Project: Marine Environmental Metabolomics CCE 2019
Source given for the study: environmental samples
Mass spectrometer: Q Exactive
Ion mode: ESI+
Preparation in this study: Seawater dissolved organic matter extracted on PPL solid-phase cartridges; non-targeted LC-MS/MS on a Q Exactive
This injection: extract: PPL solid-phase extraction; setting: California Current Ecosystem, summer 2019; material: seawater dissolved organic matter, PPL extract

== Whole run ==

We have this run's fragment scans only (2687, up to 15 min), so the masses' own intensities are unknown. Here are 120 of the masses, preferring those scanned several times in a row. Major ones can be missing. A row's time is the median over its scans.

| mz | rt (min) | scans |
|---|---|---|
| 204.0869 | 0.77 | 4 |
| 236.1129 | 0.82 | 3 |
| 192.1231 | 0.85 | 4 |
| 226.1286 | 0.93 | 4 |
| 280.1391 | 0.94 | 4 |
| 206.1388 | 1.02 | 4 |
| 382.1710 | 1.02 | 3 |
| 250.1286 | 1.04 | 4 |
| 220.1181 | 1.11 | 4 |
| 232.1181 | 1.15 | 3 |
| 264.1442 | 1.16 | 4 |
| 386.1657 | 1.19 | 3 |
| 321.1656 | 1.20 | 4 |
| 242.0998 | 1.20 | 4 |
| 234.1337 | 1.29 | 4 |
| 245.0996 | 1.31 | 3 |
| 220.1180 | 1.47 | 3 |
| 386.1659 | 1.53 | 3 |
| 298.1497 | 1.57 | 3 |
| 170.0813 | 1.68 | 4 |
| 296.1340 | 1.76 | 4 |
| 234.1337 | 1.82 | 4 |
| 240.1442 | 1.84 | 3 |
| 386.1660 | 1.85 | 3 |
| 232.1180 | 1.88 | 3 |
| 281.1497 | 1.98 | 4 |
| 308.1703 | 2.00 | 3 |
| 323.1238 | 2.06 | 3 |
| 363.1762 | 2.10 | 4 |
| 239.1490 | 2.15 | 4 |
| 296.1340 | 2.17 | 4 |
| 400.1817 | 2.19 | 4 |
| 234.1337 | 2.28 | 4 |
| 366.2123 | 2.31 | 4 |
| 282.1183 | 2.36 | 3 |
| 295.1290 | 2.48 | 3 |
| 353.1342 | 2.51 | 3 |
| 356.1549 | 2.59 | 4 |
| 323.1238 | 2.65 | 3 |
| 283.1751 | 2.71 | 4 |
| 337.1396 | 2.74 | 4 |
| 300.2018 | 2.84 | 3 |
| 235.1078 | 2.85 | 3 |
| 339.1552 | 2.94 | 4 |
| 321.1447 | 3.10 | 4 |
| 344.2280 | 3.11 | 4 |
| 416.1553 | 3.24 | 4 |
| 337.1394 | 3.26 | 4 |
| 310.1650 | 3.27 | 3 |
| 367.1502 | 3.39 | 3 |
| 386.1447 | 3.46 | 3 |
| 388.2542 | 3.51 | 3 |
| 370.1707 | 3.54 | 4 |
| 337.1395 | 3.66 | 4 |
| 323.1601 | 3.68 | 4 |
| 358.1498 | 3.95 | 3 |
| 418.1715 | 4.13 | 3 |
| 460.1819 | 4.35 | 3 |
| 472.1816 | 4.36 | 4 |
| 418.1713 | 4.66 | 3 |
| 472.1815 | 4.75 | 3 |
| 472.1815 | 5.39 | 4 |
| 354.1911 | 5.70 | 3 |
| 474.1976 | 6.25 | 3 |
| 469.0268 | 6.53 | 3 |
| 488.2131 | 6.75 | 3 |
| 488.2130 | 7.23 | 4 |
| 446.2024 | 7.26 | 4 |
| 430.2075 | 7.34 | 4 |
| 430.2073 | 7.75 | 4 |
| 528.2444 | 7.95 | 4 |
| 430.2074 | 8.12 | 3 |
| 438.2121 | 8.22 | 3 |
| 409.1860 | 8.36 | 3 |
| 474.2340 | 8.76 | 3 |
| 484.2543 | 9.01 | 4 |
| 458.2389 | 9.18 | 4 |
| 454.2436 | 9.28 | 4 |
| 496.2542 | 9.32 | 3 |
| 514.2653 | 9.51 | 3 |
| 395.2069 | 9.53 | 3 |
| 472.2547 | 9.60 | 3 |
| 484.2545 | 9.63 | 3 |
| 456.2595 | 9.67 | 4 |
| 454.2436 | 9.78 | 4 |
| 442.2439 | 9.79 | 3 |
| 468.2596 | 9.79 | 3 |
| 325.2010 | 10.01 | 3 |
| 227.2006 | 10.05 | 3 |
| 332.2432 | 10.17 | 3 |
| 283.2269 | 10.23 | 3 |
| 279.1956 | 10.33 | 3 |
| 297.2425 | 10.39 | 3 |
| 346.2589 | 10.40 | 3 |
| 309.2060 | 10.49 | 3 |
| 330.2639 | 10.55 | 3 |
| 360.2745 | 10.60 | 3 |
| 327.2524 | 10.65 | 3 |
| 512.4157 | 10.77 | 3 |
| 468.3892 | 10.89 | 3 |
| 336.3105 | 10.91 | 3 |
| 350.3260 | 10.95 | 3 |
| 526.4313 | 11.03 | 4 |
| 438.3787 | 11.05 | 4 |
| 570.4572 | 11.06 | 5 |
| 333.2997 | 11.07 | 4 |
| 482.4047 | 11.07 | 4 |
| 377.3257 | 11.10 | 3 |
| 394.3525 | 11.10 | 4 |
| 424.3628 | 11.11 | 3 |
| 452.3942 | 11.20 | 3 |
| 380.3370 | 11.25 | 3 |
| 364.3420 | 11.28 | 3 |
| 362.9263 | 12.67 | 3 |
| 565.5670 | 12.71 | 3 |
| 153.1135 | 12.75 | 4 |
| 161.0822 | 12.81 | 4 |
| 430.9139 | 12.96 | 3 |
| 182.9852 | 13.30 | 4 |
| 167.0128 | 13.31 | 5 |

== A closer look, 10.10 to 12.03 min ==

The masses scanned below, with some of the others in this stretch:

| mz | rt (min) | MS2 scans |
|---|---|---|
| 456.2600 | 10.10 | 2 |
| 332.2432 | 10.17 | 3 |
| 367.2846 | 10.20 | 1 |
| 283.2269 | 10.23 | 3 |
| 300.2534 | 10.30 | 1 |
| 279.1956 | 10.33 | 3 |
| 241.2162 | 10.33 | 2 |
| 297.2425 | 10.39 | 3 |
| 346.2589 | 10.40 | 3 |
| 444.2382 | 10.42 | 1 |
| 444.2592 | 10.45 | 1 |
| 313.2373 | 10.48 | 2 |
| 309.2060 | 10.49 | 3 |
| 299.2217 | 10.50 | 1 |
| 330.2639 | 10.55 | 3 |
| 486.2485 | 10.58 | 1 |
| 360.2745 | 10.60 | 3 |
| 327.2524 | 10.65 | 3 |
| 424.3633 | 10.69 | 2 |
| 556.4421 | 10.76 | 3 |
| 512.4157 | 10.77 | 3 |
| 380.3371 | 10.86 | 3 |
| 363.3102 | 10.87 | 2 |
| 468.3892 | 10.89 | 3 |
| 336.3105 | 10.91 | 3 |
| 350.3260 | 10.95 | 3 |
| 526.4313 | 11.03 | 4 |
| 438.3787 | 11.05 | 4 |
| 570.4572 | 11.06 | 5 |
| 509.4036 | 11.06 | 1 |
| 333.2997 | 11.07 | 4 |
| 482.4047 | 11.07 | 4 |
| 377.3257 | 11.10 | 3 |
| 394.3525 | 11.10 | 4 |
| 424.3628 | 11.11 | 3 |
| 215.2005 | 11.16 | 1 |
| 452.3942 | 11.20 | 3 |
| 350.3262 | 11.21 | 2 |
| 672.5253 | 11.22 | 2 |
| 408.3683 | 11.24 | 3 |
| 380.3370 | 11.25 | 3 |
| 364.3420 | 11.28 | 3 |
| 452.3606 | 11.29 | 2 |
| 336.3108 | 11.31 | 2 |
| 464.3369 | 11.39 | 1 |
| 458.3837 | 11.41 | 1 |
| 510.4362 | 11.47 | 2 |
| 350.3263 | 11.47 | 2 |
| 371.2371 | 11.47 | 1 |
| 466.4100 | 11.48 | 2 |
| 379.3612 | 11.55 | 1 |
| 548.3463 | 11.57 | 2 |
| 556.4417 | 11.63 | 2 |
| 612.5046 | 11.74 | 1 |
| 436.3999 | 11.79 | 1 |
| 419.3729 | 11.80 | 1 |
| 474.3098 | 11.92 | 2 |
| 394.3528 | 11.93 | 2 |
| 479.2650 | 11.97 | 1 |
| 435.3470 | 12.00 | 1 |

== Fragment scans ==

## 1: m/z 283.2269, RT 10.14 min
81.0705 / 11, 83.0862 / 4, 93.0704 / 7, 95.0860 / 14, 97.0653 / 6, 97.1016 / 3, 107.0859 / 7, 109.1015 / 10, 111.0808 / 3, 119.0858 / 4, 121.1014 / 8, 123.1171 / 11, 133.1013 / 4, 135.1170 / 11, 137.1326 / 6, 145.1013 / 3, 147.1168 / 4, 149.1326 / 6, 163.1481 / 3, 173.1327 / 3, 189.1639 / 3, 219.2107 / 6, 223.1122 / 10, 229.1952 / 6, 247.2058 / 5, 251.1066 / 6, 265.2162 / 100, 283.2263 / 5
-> Composition C17H31O3+; not identified further.
Peak assignments: 283.2263: precursor | 265.2162: C17H29O2+ | 247.2058: C17H27O+ | 229.1952: C17H25+ | 219.2107: C16H27+ | 149.1326: C11H17+ | 147.1168: C11H15+ | 137.1326: C10H17+ | 135.1170: C10H15+ | 133.1013: C10H13+ | 123.1171: C9H15+ | 121.1014: C9H13+ | 109.1015: C8H13+ | 107.0859: C8H11+ | 97.0653: C6H9O+ | 95.0860: C7H11+ | 93.0704: C7H9+ | 81.0705: C6H9+

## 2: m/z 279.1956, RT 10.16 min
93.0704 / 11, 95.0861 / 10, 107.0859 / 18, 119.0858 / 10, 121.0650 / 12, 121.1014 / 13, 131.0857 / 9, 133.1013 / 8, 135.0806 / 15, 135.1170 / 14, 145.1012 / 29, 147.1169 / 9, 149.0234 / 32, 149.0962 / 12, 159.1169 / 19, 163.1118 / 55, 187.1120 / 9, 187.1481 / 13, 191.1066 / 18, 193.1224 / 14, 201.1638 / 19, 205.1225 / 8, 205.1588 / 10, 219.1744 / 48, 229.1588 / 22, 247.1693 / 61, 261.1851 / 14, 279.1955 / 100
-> Composition C17H27O3+; not identified further.
Peak assignments: 279.1955: precursor | 261.1851: C17H25O2+ | 247.1693: C16H23O2+ | 229.1588: C16H21O+ | 219.1744: C15H23O+ | 205.1588: C14H21O+ | 205.1225: C13H17O2+ | 201.1638: C15H21+ | 193.1224: C12H17O2+ | 191.1066: C12H15O2+ | 187.1481: C14H19+ | 163.1118: C11H15O+ | 159.1169: C12H15+ | 149.0962: C10H13O+ | 147.1169: C11H15+ | 145.1012: C11H13+ | 135.1170: C10H15+ | 135.0806: C9H11O+ | 133.1013: C10H13+ | 131.0857: C10H11+ | 121.1014: C9H13+ | 121.0650: C8H9O+ | 119.0858: C9H11+ | 107.0859: C8H11+ | 95.0861: C7H11+ | 93.0704: C7H9+

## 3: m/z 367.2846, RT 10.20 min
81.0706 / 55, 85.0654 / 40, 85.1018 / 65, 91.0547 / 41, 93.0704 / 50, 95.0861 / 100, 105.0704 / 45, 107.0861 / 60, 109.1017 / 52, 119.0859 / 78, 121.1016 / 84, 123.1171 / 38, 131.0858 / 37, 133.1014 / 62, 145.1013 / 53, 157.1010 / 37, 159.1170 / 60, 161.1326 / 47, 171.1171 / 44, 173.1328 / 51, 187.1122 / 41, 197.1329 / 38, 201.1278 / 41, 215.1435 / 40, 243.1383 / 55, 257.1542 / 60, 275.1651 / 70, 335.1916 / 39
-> Ion C22H39O4+, likely [M+H]+ of C22H38O4; structure open.
Peak assignments: 201.1278: C14H17O+ | 197.1329: C15H17+ | 187.1122: C13H15O+ | 173.1328: C13H17+ | 171.1171: C13H15+ | 161.1326: C12H17+ | 159.1170: C12H15+ | 157.1010: C12H13+ | 145.1013: C11H13+ | 133.1014: C10H13+ | 131.0858: C10H11+ | 123.1171: C9H15+ | 121.1016: C9H13+ | 119.0859: C9H11+ | 109.1017: C8H13+ | 107.0861: C8H11+ | 105.0704: C8H9+ | 95.0861: C7H11+ | 93.0704: C7H9+ | 91.0547: C7H7+ | 85.1018: C6H13+ | 85.0654: C5H9O+ | 81.0706: C6H9+

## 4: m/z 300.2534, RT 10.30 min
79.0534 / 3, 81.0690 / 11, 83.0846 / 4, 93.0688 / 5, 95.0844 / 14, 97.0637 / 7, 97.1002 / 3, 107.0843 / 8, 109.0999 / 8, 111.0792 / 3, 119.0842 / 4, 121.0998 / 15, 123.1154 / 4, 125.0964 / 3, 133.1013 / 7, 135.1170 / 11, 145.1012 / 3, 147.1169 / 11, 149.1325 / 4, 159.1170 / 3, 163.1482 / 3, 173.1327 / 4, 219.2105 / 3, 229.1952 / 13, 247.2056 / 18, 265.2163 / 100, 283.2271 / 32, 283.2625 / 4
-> Ion C17H34NO3+, likely [M+NH4]+ of C17H30O3; structure open.
Peak assignments: 283.2271: C17H31O3+ | 265.2163: C17H29O2+ | 247.2056: C17H27O+ | 229.1952: C17H25+ | 149.1325: C11H17+ | 147.1169: C11H15+ | 135.1170: C10H15+ | 133.1013: C10H13+

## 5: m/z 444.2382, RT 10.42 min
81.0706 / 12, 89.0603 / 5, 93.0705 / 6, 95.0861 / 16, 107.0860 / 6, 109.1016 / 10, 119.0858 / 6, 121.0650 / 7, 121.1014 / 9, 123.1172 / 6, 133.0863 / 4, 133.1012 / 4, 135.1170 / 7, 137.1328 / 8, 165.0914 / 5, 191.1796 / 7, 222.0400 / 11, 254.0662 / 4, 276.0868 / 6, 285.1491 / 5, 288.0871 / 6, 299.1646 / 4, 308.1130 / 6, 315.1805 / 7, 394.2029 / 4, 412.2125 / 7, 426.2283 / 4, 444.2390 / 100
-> Best ion formula, uncertain: C25H34NO6+.
Peak assignments: 444.2390: precursor | 426.2283: C25H32NO5+ | 412.2125: C24H30NO5+ | 394.2029: C24H28NO4+ | 315.1805: C16H27O6+ | 308.1130: C15H18NO6+ | 299.1646: C19H23O3+ | 288.0871: C15H14NO5+ | 285.1491: C18H21O3+ | 276.0868: C14H14NO5+ | 254.0662: C11H12NO6+ | 222.0400: C10H8NO5+ | 191.1796: C14H23+ | 165.0914: C10H13O2+ | 137.1328: C10H17+ | 135.1170: C10H15+ | 133.1012: C10H13+ | 123.1172: C9H15+ | 121.1014: C9H13+ | 121.0650: C8H9O+ | 119.0858: C9H11+ | 109.1016: C8H13+ | 107.0860: C8H11+ | 95.0861: C7H11+ | 93.0705: C7H9+ | 81.0706: C6H9+

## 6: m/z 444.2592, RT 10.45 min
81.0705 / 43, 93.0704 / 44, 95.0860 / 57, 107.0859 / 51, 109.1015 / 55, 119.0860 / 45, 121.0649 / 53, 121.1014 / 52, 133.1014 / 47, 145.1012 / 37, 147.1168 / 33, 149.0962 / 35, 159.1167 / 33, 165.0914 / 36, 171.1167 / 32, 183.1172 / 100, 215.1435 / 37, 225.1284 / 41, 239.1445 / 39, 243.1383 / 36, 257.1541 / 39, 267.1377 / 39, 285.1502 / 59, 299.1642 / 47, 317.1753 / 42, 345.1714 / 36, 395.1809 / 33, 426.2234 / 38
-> Composition C22H38NO8+; not identified further.
Peak assignments: 345.1714: C20H25O5+ | 317.1753: C19H25O4+ | 243.1383: C16H19O2+ | 239.1445: C17H19O+ | 225.1284: C16H17O+ | 215.1435: C15H19O+ | 183.1172: C14H15+ | 171.1167: C13H15+ | 165.0914: C10H13O2+ | 159.1167: C12H15+ | 149.0962: C10H13O+ | 147.1168: C11H15+ | 145.1012: C11H13+ | 133.1014: C10H13+ | 121.1014: C9H13+ | 121.0649: C8H9O+ | 119.0860: C9H11+ | 109.1015: C8H13+ | 107.0859: C8H11+ | 95.0860: C7H11+ | 93.0704: C7H9+ | 81.0705: C6H9+

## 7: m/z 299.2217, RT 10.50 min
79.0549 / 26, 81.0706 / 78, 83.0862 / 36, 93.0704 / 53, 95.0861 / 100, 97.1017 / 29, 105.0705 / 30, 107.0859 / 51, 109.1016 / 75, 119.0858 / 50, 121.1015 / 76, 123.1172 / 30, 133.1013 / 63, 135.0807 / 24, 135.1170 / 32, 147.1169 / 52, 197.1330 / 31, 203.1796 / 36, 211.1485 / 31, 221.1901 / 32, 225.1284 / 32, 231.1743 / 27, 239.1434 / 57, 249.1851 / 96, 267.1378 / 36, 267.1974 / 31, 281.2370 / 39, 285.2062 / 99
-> A weak lead: FA 16:2;O2 methyl ester, C17H30O4, [M+H]+.
Peak assignments: 285.2062: C16H29O4+ | 267.1974: C16H27O3+ | 249.1851: C16H25O2+ | 231.1743: C16H23O+ | 221.1901: C15H25O+ | 211.1485: C16H19+ | 203.1796: C15H23+ | 197.1330: C15H17+ | 147.1169: C11H15+ | 135.1170: C10H15+ | 135.0807: C9H11O+ | 133.1013: C10H13+ | 123.1172: C9H15+ | 121.1015: C9H13+ | 119.0858: C9H11+ | 109.1016: C8H13+ | 107.0859: C8H11+ | 105.0705: C8H9+ | 97.1017: C7H13+ | 95.0861: C7H11+ | 93.0704: C7H9+ | 83.0862: C6H11+ | 81.0706: C6H9+ | 79.0549: C6H7+

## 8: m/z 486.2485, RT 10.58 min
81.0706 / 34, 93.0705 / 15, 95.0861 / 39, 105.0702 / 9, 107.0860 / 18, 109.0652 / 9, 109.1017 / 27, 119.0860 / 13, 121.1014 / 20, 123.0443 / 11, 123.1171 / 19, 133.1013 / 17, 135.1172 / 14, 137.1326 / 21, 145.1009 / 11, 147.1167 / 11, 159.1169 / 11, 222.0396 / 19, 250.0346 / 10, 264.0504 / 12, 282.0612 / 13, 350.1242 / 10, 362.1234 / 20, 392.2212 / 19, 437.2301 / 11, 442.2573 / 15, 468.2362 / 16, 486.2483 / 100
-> Best formula C27H35NO7 as [M+H]+; not identified further.
Peak assignments: 486.2483: precursor | 392.2212: C22H32O6+• | 350.1242: C17H20NO7+ | 282.0612: C12H12NO7+ | 264.0504: C12H10NO6+ | 250.0346: C11H8NO6+ | 222.0396: C10H8NO5+ | 159.1169: C12H15+ | 147.1167: C11H15+ | 145.1009: C11H13+ | 137.1326: C10H17+ | 135.1172: C10H15+ | 133.1013: C10H13+ | 123.1171: C9H15+ | 123.0443: C7H7O2+ | 121.1014: C9H13+ | 119.0860: C9H11+ | 109.1017: C8H13+ | 109.0652: C7H9O+ | 107.0860: C8H11+ | 105.0702: C8H9+ | 95.0861: C7H11+ | 93.0705: C7H9+ | 81.0706: C6H9+

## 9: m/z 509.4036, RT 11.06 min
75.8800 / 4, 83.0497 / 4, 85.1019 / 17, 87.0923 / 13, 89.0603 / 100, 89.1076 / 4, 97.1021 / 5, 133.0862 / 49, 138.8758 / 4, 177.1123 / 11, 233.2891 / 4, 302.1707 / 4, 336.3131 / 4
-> Ion C27H57O8+, likely [M+H]+ of C27H56O8; structure open. Class: Organooxygen compounds.
Peak assignments: 97.1021: C7H13+ | 85.1019: C6H13+
Candidates for C27H56O8 [M+H]+, with the chance of each: CCCCCCCCCCCCCOCCOCCOCCOCCOCCOCCOCCO (0.17) | CCCCCCCCCCCC(C)OCCOCCOCCOCCOCCOCCOCCO (in silico) (0.08) | CC(C)CCCCCCCCCCOCCOCCOCCOCCOCCOCCOCCO (0.04) | other (0.71)

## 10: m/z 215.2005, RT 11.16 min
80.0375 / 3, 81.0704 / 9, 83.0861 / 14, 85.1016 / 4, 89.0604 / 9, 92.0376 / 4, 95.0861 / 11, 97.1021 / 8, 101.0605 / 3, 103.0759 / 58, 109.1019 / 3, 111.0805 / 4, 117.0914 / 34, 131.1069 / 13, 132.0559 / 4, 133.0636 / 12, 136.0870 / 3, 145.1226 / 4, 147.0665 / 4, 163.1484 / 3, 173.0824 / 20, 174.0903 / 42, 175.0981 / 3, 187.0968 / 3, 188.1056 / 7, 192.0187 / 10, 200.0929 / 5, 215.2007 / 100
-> Ion C13H27O2+, likely [M+H]+ of C13H26O2; structure open.
Peak assignments: 215.2007: precursor | 163.1484: C12H19+ | 145.1226: C8H17O2+ | 131.1069: C7H15O2+ | 117.0914: C6H13O2+ | 111.0805: C7H11O+ | 109.1019: C8H13+ | 103.0759: C5H11O2+ | 101.0605: C5H9O2+ | 97.1021: C7H13+ | 95.0861: C7H11+ | 85.1016: C6H13+ | 83.0861: C6H11+ | 81.0704: C6H9+

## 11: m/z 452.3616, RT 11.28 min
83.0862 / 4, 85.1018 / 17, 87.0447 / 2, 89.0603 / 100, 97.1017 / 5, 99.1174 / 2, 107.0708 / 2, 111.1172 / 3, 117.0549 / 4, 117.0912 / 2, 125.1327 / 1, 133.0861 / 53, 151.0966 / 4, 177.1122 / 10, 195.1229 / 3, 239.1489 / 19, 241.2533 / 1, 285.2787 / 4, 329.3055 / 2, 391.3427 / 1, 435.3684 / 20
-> Fragments with one fitting formula: 133.0861 C6H13O3+, 97.1017 C7H13+, 89.0603 C4H9O2+, 85.1018 C6H13+. No formula scored well. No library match.

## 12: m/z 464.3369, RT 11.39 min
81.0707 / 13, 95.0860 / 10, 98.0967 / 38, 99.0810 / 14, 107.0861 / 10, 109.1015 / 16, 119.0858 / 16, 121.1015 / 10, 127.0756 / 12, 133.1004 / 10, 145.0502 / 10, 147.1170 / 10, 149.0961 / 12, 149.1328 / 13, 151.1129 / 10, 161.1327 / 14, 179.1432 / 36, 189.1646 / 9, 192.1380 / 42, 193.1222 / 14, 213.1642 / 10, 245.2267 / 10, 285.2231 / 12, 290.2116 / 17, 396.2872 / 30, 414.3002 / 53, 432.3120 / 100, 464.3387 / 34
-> Ion C27H46NO5+, likely [M+H]+ of C27H45NO5; structure open.
Peak assignments: 464.3387: precursor | 432.3120: C26H42NO4+ | 290.2116: C18H28NO2+ | 285.2231: C20H29O+ | 245.2267: C18H29+ | 213.1642: C16H21+ | 193.1222: C12H17O2+ | 189.1646: C14H21+ | 179.1432: C12H19O+ | 161.1327: C12H17+ | 151.1129: C10H15O+ | 149.1328: C11H17+ | 149.0961: C10H13O+ | 147.1170: C11H15+ | 145.0502: C6H9O4+ | 127.0756: C7H11O2+ | 121.1015: C9H13+ | 119.0858: C9H11+ | 109.1015: C8H13+ | 107.0861: C8H11+ | 99.0810: C6H11O+ | 98.0967: C6H12N+ | 95.0860: C7H11+ | 81.0707: C6H9+

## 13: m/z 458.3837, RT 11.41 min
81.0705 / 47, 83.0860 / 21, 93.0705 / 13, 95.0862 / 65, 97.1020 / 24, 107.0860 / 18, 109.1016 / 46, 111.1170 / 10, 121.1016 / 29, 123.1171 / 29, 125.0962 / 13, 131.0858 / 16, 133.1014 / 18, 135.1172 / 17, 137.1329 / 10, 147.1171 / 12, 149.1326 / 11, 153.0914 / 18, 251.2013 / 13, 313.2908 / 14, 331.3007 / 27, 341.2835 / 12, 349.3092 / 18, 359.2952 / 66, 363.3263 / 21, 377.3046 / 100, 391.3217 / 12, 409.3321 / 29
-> Ion C26H52NO5+, likely [M+NH4]+ of C26H48O5; structure open.
Peak assignments: 409.3321: C25H45O4+ | 391.3217: C25H43O3+ | 363.3263: C24H43O2+ | 359.2952: C24H39O2+ | 331.3007: C23H39O+ | 313.2908: C23H37+ | 251.2013: C16H27O2+ | 153.0914: C9H13O2+ | 149.1326: C11H17+ | 147.1171: C11H15+ | 137.1329: C10H17+ | 135.1172: C10H15+ | 133.1014: C10H13+ | 131.0858: C10H11+ | 125.0962: C8H13O+ | 123.1171: C9H15+ | 121.1016: C9H13+ | 111.1170: C8H15+ | 109.1016: C8H13+ | 107.0860: C8H11+ | 97.1020: C7H13+ | 95.0862: C7H11+ | 93.0705: C7H9+ | 83.0860: C6H11+ | 81.0705: C6H9+

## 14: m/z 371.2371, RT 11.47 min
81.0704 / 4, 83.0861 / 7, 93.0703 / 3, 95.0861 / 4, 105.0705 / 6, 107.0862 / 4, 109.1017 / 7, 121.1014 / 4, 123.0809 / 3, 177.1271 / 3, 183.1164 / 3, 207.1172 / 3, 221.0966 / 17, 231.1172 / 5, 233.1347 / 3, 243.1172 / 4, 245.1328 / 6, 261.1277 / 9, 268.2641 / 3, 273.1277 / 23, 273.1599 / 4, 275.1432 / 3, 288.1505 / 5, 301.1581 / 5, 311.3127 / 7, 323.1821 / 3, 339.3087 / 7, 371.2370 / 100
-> Best ion formula, uncertain: C27H31O+.
Peak assignments: 371.2370: precursor | 275.1432: C20H19O+ | 273.1277: C20H17O+ | 261.1277: C19H17O+ | 245.1328: C19H17+ | 243.1172: C19H15+ | 231.1172: C18H15+ | 221.0966: C16H13O+ | 207.1172: C16H15+ | 177.1271: C12H17O+ | 123.0809: C8H11O+ | 121.1014: C9H13+ | 109.1017: C8H13+ | 107.0862: C8H11+ | 105.0705: C8H9+ | 95.0861: C7H11+ | 93.0703: C7H9+ | 83.0861: C6H11+ | 81.0704: C6H9+

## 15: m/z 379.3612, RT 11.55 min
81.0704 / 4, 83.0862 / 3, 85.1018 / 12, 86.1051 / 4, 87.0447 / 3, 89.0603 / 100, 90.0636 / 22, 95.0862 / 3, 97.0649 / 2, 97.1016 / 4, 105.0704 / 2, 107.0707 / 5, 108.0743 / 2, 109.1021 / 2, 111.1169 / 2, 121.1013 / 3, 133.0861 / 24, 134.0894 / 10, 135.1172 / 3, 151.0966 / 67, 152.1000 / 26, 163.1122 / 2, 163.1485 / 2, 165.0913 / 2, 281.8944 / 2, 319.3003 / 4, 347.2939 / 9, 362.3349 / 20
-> [M+NH4]+ of C21H44O4; a weak lead is 2-[2-(2-pentadecoxyethoxy)ethoxy]ethanol, CCCCCCCCCCCCCCCOCCOCCOCCO or something close to it. What was isolated is the M+1 isotope of that ion.

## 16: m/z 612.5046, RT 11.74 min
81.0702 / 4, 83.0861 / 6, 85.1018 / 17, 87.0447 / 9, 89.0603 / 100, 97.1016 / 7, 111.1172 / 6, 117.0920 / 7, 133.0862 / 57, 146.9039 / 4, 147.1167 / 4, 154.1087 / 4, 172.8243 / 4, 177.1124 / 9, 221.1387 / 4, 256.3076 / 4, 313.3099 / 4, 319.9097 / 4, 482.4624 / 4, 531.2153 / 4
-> [M+NH4]+ of C32H66O9; a weak lead is CCCCCCCCCCCCCCCCOCCOCCOCCOCCOCCOCCOCCOCCO or something close to it. Class: Organooxygen compounds.
Peak assignments: 117.0920: C6H13O2+ | 111.1172: C8H15+ | 97.1016: C7H13+ | 87.0447: C4H7O2+ | 85.1018: C6H13+ | 83.0861: C6H11+ | 81.0702: C6H9+

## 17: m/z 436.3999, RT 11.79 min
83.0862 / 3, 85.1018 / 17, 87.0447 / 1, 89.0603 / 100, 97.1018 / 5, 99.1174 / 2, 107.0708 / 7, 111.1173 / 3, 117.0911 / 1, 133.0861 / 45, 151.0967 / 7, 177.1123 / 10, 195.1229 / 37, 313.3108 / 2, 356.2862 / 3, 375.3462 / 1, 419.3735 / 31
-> Likely 2-[2-[2-(2-hexadecoxyethoxy)ethoxy]ethoxy]ethanol, CCCCCCCCCCCCCCCCOCCOCCOCCOCCO or a close isomer (C24H50O5, [M+NH4]+). Class: Organooxygen compounds.
Peak assignments: 419.3735: C24H51O5+ | 195.1229: C8H19O5+ | 151.0967: C6H15O4+ | 107.0708: C4H11O3+ | 97.1018: C7H13+ | 85.1018: C6H13+

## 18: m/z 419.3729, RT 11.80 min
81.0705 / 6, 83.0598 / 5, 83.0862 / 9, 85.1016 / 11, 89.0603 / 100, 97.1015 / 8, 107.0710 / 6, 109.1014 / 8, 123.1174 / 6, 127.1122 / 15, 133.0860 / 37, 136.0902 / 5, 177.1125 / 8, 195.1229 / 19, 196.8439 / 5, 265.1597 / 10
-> Comes out with scan 17, and the two masses fit one molecule, C24H50O5, as [M+NH4]+ there and [M+H]+ here. So this ion is probably C24H51O5+.
Peak assignments: 195.1229: C8H19O5+ | 127.1122: C8H15O+ | 123.1174: C9H15+ | 109.1014: C8H13+ | 107.0710: C4H11O3+ | 97.1015: C7H13+ | 85.1016: C6H13+ | 83.0862: C6H11+ | 81.0705: C6H9+

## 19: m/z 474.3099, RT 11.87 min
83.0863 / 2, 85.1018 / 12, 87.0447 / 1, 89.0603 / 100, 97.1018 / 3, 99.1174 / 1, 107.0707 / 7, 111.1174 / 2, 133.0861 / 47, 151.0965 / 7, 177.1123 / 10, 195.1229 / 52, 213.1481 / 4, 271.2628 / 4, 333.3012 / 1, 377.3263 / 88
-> [M+NH4]+ of C21H44O8S; a weak lead is CCCCCCCCCCCCCOCCOCCOCCOCCOS(=O)(=O)O or something close to it. Class: Organic sulfuric acids and derivatives.
Peak assignments: 195.1229: C8H19O5+ | 177.1123: C8H17O4+ | 151.0965: C6H15O4+ | 133.0861: C6H13O3+ | 107.0707: C4H11O3+ | 89.0603: C4H9O2+ | 85.1018: C6H13+

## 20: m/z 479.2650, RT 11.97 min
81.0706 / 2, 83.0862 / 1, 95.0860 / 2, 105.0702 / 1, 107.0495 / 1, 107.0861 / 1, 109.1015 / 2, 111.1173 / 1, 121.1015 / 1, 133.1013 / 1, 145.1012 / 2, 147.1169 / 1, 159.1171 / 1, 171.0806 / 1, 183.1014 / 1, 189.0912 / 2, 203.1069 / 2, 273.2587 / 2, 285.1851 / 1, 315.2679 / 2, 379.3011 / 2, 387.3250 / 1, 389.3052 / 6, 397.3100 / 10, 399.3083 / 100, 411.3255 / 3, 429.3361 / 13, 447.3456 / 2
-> Appears at about the same time as scan 19, and together they fit one molecule, C21H44O8S, as [M+NH4]+ there and [M+Na]+ here. [M+Na]+ of C21H44O8S; a weak lead is CCCCCCCCCCCCCOCCOCCOCCOCCOS(=O)(=O)O or something close to it. Class: Organic sulfuric acids and derivatives. Another ion of the same compound would help confirm this.
Peak assignments: 399.3083: C21H44NaO5+

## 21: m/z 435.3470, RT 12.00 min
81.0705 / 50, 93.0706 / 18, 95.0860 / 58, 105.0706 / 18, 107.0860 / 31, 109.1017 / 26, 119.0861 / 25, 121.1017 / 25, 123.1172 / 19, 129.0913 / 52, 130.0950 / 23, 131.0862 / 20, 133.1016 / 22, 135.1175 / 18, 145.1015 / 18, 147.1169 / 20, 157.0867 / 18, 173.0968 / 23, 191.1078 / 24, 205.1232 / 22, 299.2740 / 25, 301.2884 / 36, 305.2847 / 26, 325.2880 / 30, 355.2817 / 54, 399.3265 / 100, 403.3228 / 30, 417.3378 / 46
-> Composition C27H47O4+; not identified further.
Peak assignments: 417.3378: C27H45O3+ | 403.3228: C26H43O3+ | 399.3265: C27H43O2+ | 305.2847: C21H37O+ | 299.2740: C22H35+ | 205.1232: C13H17O2+ | 191.1078: C12H15O2+ | 173.0968: C12H13O+ | 157.0867: C8H13O3+ | 147.1169: C11H15+ | 145.1015: C11H13+ | 135.1175: C10H15+ | 133.1016: C10H13+ | 131.0862: C10H11+ | 129.0913: C7H13O2+ | 123.1172: C9H15+ | 121.1017: C9H13+ | 119.0861: C9H11+ | 109.1017: C8H13+ | 107.0860: C8H11+ | 105.0706: C8H9+ | 95.0860: C7H11+ | 93.0706: C7H9+ | 81.0705: C6H9+

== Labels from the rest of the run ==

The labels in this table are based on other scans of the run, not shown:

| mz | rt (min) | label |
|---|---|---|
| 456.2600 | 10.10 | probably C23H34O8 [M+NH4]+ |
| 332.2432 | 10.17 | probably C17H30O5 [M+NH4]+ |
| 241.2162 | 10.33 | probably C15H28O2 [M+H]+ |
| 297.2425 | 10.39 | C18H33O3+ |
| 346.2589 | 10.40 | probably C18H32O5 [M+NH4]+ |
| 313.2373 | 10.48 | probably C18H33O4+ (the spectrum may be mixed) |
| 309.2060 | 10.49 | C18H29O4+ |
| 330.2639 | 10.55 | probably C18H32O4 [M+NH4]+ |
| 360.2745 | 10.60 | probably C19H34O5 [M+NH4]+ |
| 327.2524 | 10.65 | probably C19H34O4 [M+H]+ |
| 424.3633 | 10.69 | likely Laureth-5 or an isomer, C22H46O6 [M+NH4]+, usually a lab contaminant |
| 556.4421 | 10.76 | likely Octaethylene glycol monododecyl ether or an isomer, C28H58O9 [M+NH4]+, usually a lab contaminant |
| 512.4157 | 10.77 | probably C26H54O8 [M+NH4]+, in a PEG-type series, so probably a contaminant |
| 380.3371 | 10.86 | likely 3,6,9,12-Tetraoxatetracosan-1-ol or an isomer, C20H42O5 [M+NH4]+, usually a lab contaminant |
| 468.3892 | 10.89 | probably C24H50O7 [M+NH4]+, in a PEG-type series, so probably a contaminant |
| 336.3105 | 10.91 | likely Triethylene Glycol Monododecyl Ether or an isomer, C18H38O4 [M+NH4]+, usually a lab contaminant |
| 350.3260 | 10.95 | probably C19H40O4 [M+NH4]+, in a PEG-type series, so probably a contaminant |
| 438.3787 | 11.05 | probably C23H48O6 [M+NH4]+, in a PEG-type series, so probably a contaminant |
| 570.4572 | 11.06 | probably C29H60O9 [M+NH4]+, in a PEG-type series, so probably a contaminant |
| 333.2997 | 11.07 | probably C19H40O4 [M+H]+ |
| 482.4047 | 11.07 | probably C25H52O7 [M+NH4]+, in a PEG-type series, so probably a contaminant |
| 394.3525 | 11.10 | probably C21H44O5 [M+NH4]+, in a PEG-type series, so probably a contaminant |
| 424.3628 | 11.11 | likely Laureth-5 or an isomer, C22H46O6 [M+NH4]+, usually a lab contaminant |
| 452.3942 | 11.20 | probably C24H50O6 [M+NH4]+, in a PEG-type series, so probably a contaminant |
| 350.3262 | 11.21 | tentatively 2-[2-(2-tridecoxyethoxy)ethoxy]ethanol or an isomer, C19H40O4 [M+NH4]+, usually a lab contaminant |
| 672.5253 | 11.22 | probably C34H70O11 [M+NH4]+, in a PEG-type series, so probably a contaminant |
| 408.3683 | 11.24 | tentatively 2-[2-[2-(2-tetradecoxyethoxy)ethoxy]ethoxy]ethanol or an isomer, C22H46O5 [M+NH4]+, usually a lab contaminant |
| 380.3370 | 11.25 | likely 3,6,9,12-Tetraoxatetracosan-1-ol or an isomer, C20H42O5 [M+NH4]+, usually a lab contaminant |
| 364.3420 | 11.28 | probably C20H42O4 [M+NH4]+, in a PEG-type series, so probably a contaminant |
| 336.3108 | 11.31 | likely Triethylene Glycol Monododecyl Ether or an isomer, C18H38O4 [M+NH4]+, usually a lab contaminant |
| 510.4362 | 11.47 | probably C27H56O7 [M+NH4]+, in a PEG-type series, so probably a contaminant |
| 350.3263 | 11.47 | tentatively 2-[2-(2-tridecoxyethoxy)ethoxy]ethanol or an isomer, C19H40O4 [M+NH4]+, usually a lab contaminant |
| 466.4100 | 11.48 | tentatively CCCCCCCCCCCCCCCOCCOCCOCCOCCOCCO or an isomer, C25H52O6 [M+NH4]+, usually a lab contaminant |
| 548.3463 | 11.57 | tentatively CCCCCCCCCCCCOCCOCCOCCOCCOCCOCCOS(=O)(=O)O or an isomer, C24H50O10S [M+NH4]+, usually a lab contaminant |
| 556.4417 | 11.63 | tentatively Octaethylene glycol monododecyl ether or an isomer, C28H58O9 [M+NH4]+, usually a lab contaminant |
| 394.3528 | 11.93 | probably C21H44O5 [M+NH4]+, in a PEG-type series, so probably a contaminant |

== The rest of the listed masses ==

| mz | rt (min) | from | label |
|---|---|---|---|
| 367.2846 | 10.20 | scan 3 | probably C22H38O4 [M+H]+ |
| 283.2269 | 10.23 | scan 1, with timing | probably [M+H]+ of the molecule that gives 300.2534 (C17H30O3) |
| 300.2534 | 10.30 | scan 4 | probably C17H30O3 [M+NH4]+ |
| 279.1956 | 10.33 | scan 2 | C17H27O3+ |
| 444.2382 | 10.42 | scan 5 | tentatively C25H34NO6+ |
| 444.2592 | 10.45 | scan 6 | C22H38NO8+ |
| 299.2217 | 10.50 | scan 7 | tentatively FA 16:2;O2 methyl ester, C17H30O4 [M+H]+ |
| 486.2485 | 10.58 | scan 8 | probably C27H35NO7 [M+H]+ |
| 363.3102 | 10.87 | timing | probably [M+H]+ of the molecule that gives 380.3371 (likely 3,6,9,12-Tetraoxatetracosan-1-ol or an isomer), usually a lab contaminant |
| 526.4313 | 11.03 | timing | probably [M+NH4]+ of the molecule that gives 509.4036 (C27H56O8) |
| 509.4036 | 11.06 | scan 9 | probably C27H56O8 [M+H]+ |
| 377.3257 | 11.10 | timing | probably [M+H]+ of the molecule that gives 394.3525 (C21H44O5), in a PEG-type series, so probably a contaminant |
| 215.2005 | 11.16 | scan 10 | probably C13H26O2 [M+H]+ |
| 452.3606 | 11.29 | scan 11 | not assigned |
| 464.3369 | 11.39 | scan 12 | probably C27H45NO5 [M+H]+ |
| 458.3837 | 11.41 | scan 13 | probably C26H48O5 [M+NH4]+ |
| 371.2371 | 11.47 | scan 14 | tentatively C27H31O+ |
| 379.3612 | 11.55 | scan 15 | perhaps an isotope peak of C21H48NO4+ |
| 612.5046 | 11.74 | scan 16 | tentatively CCCCCCCCCCCCCCCCOCCOCCOCCOCCOCCOCCOCCOCCO or an isomer, C32H66O9 [M+NH4]+, usually a lab contaminant |
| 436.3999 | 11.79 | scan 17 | likely 2-[2-[2-(2-hexadecoxyethoxy)ethoxy]ethoxy]ethanol or an isomer, C24H50O5 [M+NH4]+, usually a lab contaminant |
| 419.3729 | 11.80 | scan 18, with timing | probably [M+H]+ of the molecule that gives 436.3999 (C24H50O5), usually a lab contaminant |
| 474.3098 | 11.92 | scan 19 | tentatively CCCCCCCCCCCCCOCCOCCOCCOCCOS(=O)(=O)O or an isomer, C21H44O8S [M+NH4]+, usually a lab contaminant |
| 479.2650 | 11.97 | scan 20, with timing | probably [M+Na]+ of the molecule that gives 474.3098 (tentatively CCCCCCCCCCCCCOCCOCCOCCOCCOS(=O)(=O)O or an isomer), usually a lab contaminant |
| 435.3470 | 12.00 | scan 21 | C27H47O4+ |

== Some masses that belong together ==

- At 10.30 min, 2 masses probably come from one molecule, C17H30O3: 300.2534 [M+NH4]+ and 283.2269 [M+H]+.
- At 10.86 min, 2 masses probably come from one molecule, likely 3,6,9,12-Tetraoxatetracosan-1-ol or an isomer (C20H42O5), usually a lab contaminant: 380.3371 [M+NH4]+ and 363.3102 [M+H]+.
- At 11.06 min, 2 masses probably come from one molecule, C27H56O8: 509.4036 [M+H]+ and 526.4313 [M+NH4]+.
- At 11.10 min, 2 masses probably come from one molecule, C21H44O5, in a PEG-type series, so probably a contaminant: 394.3525 [M+NH4]+ and 377.3257 [M+H]+.
- At 11.79 min, 2 masses probably come from one molecule, likely 2-[2-[2-(2-hexadecoxyethoxy)ethoxy]ethoxy]ethanol or an isomer (C24H50O5), usually a lab contaminant: 436.3999 [M+NH4]+ and 419.3729 [M+H]+.
- At 11.92 min, 2 masses probably come from one molecule, tentatively CCCCCCCCCCCCCOCCOCCOCCOCCOS(=O)(=O)O or an isomer (C21H44O8S), usually a lab contaminant: 474.3098 [M+NH4]+ and 479.2650 [M+Na]+.